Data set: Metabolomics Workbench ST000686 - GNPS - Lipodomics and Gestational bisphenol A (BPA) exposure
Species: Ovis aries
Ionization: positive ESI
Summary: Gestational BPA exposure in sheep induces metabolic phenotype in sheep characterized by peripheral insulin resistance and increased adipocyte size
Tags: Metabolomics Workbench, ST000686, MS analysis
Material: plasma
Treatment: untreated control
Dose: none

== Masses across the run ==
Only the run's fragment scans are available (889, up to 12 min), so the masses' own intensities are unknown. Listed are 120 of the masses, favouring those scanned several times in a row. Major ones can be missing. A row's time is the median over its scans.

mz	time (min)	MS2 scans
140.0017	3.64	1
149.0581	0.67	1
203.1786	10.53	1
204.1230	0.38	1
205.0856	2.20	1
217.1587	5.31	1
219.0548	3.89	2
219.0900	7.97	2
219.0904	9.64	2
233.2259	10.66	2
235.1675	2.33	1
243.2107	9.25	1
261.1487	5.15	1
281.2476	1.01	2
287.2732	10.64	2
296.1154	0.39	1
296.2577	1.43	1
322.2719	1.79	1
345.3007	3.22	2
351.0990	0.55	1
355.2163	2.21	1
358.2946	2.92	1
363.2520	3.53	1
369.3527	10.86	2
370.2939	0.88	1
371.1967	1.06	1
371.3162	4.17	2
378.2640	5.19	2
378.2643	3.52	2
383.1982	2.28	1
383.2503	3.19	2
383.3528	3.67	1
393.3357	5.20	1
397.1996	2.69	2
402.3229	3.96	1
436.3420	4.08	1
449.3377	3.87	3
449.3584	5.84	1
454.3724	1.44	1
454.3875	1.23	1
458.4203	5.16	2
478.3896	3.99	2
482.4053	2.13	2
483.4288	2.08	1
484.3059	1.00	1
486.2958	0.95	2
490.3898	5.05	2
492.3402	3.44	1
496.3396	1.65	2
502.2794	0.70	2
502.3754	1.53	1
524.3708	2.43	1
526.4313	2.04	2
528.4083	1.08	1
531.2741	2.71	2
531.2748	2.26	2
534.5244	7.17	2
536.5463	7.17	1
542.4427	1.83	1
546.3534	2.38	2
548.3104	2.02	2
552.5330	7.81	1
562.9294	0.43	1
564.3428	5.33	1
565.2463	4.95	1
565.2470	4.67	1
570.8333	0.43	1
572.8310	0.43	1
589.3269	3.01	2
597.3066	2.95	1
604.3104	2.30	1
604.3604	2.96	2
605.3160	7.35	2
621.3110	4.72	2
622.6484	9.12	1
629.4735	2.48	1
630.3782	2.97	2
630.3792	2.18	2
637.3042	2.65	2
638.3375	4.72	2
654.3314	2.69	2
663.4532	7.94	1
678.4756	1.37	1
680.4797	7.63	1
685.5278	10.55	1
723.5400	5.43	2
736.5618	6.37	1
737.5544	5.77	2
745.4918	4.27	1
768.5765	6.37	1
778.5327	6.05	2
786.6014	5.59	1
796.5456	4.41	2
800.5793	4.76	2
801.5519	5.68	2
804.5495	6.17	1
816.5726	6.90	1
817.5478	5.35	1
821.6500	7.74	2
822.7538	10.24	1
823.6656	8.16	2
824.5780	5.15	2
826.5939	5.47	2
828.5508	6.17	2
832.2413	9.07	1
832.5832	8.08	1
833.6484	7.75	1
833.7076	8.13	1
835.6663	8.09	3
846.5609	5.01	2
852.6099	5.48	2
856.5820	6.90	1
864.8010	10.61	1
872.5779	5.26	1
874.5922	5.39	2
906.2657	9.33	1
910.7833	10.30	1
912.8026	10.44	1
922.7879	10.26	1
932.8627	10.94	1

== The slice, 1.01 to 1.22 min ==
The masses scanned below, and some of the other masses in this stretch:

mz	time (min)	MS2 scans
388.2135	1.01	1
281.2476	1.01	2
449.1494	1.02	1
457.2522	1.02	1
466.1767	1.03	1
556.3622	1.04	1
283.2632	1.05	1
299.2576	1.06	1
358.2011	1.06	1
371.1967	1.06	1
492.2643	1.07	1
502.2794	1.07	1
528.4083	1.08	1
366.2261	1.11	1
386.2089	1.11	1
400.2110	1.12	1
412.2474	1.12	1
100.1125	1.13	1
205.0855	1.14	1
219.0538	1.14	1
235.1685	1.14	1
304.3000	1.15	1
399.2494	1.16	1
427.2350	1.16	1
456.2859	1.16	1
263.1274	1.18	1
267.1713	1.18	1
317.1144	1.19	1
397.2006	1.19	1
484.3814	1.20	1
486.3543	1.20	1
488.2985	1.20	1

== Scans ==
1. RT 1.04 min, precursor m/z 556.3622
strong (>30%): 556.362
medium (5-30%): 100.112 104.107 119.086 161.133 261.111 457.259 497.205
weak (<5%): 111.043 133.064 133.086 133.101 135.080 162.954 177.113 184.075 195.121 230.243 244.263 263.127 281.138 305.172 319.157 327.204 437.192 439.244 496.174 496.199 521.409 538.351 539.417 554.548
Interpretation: Tentative composition C33H50NO6+. The call may need more than this one scan. (p = 0.58).
Chance of each structure for C33H49NO6 [M+H]+: Tyr-DCA, CC(CCC(=O)NC(Cc1ccc(O)cc1)C(=O)O)C1CCC2C3CCC4CC(O)CCC4(C)C3CC(O)C12C (24%); Tyr-CDCA, CC(CCC(=O)NC(Cc1ccc(O)cc1)C(=O)O)C1CCC2C3C(O)CC4CC(O)CCC4(C)C3CCC12C (4%); other (72%)
Annotated peaks: 100.112 C6H14N+; 104.107 C5H14NO+; 111.043 C6H7O2+; 119.086 C9H11+; 133.101 C10H13+; 135.080 C9H11O+; 161.133 C12H17+; 261.111 C15H17O4+; 263.127 C15H19O4+; 281.138 C15H21O5+; 457.259 C27H37O6+ loss of C6H13N; 538.351 C33H48NO5+ loss of H2O; 556.362 C33H50NO6+ precursor

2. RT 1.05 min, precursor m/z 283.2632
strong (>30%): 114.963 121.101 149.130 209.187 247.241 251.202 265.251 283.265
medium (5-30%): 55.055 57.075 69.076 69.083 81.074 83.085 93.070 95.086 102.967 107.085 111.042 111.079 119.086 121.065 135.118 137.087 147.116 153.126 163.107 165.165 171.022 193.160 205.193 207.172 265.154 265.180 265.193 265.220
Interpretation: The ion is C18H35O2+.

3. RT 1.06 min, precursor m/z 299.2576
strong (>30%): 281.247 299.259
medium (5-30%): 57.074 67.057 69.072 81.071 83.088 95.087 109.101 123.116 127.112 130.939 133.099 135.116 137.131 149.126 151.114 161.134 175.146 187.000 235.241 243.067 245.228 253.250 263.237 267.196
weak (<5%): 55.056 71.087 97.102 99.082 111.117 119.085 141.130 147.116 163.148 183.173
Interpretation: Tentative composition C18H35O3+. A better scan would help confirm this. (p = 0.74).
Annotated peaks: 97.102 C7H13+; 109.101 C8H13+; 127.112 C8H15O+; 135.116 C10H15+; 147.116 C11H15+; 161.134 C12H17+; 163.148 C12H19+; 235.241 C17H31+ loss of CH2O2 + H2O; 263.237 C18H31O+ loss of 2 H2O; 281.247 C18H33O2+ loss of H2O; 299.259 C18H35O3+ precursor

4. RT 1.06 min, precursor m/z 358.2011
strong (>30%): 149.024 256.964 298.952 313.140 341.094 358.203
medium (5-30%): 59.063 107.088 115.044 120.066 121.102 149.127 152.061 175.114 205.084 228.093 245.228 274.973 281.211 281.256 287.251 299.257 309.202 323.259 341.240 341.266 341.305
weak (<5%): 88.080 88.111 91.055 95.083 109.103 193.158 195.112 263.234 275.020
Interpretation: Tentative composition C21H28NO4+. The call may need more than this one scan. Much of the strong signal is not assigned to this ion.

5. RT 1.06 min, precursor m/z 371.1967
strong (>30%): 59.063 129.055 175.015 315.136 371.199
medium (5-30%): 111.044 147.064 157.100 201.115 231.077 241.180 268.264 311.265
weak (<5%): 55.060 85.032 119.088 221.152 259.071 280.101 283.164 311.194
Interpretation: Mass differences fit C4H8 to 315.136. Fragments with one fitting formula: 129.055 C6H9O3+. No confident formula. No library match.

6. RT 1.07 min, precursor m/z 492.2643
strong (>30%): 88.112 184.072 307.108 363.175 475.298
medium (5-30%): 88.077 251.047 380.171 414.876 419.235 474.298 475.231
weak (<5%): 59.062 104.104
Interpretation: Fragments with one fitting formula: 88.112 C5H14N+, 88.077 C4H10NO+. No confident formula. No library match.

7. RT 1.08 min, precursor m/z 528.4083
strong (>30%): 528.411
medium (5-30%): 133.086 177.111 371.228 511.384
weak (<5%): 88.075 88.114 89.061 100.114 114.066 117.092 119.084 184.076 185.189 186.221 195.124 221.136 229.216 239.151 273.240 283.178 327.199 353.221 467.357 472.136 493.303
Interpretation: [M+NH4]+ of C26H54O9; a weak lead is CCCCCCCCCCOCCOCCOCCOCCOCCOCCOCCOCCO or something close to it. (p = 0.55). Likely class: Organooxygen compounds.
Annotated peaks: 89.061 C4H9O2+; 133.086 C6H13O3+; 177.111 C8H17O4+; 186.221 C12H28N+; 229.216 C14H29O2+; 371.228 C16H35O9+; 467.357 C24H51O8+ loss of C2H7NO; 511.384 C26H55O9+ loss of NH3; 528.411 C26H58NO9+ precursor

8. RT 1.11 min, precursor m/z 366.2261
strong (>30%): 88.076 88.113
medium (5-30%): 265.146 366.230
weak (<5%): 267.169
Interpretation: Fragments with one fitting formula: 88.113 C5H14N+, 88.076 C4H10NO+. Candidate ion formulas, none certain: C20H32NO5+, score 0.32. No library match.

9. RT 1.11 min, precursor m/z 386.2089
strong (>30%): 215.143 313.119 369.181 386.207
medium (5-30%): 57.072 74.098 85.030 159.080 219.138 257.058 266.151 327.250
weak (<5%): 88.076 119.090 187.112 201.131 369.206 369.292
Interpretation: Mass differences fit NH3 to 369.181. Candidate ion formulas, none certain: C19H33NO5P+, score 0.68; C24H29NNaO2+, score 0.09. If C19H33NO5P+: assigned product ions: 369.181 C19H30O5P+, 313.119 C15H22O5P+, 266.151 C11H25NO4P+, 257.058 C11H14O5P+, 219.138 C14H19O2+, 215.143 C15H19O+, 187.112 C13H15O+, 159.080 C11H11O+. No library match.

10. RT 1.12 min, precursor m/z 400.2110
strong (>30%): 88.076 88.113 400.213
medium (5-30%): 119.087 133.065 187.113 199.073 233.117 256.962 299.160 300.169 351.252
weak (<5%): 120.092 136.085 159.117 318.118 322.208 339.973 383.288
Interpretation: Tentative composition C23H30NO5+. A better scan would help confirm this. (p = 0.64).
Annotated peaks: 119.087 C9H11+; 133.065 C9H9O+; 159.117 C12H15+; 233.117 C14H17O3+; 400.213 C23H30NO5+ precursor

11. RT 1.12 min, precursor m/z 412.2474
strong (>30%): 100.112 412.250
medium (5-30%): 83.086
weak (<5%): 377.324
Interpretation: Candidate ion formulas, none certain: C25H34NO4+, score 0.70. The first would be C25H33NO4 as [M+H]+. If C25H34NO4+: assigned ions: 100.112 C6H14N+, 83.086 C6H11+. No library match.

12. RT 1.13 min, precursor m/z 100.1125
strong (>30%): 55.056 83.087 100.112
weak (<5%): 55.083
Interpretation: The ion is C6H14N+. Much of the strong signal is not assigned to this ion.

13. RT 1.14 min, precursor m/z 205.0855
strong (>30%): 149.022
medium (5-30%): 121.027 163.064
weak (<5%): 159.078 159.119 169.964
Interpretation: The ion is C12H13O3+. A better scan would help confirm this. (p = 0.98).
Chance of each structure for C12H14O4 [M+H-H2O]+: Diethyl phthalate, CCOC(=O)c1ccccc1C(=O)OCC (25%); other (75%)
Annotated peaks: 149.022 C8H5O3+ loss of C4H8

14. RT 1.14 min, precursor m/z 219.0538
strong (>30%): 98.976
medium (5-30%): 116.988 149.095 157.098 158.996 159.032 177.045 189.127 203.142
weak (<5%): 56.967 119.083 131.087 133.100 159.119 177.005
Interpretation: Reads as metal adduct ion. (p = 0.60)

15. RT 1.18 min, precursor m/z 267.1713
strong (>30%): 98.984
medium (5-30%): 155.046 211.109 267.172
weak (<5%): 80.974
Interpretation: [M+H]+ of C12H27O4P: Tributyl phosphate, CCCCOP(=O)(OCCCC)OCCCC. (p = 0.92). Likely class: Organic phosphoric acids and derivatives.
Chance of each structure for C12H27O4P [M+H]+: Tributyl phosphate, CCCCOP(=O)(OCCCC)OCCCC (92%); other (8%)
Annotated peaks: 80.974 H2O3P+; 98.984 H4O4P+; 211.109 C8H20O4P+ (*OP(=O)(OCCCC)OCCCC); 267.172 C12H28O4P+ precursor

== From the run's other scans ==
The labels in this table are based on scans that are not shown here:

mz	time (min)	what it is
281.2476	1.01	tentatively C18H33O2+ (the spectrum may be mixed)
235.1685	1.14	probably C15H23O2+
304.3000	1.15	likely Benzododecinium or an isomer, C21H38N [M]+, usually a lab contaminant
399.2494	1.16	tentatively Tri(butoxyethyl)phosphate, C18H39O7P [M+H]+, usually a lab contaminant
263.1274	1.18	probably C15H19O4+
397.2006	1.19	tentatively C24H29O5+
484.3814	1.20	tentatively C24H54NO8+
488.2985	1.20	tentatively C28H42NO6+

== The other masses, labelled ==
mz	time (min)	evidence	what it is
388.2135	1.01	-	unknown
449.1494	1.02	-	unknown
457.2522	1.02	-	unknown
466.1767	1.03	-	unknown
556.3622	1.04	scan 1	tentatively C33H50NO6+
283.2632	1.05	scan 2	probably C18H35O2+
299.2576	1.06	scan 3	tentatively C18H35O3+
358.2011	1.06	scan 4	tentatively C21H28NO4+ (the spectrum may be mixed)
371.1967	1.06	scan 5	unknown
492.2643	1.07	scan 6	unknown
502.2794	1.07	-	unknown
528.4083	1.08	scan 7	tentatively CCCCCCCCCCOCCOCCOCCOCCOCCOCCOCCOCCO or an isomer, C26H54O9 [M+NH4]+, usually a lab contaminant
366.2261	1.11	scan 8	unknown
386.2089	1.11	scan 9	unknown
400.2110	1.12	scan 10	tentatively C23H30NO5+
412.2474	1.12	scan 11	unknown
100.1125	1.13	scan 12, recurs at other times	probably C6H14N+ (the spectrum may be mixed) (perhaps background, or a peak's tail)
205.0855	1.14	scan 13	probably C12H13O3+
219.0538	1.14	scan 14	probably a metal adduct ion
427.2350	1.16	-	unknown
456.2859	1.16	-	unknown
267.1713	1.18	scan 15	Tributyl phosphate, C12H27O4P [M+H]+, usually a lab contaminant
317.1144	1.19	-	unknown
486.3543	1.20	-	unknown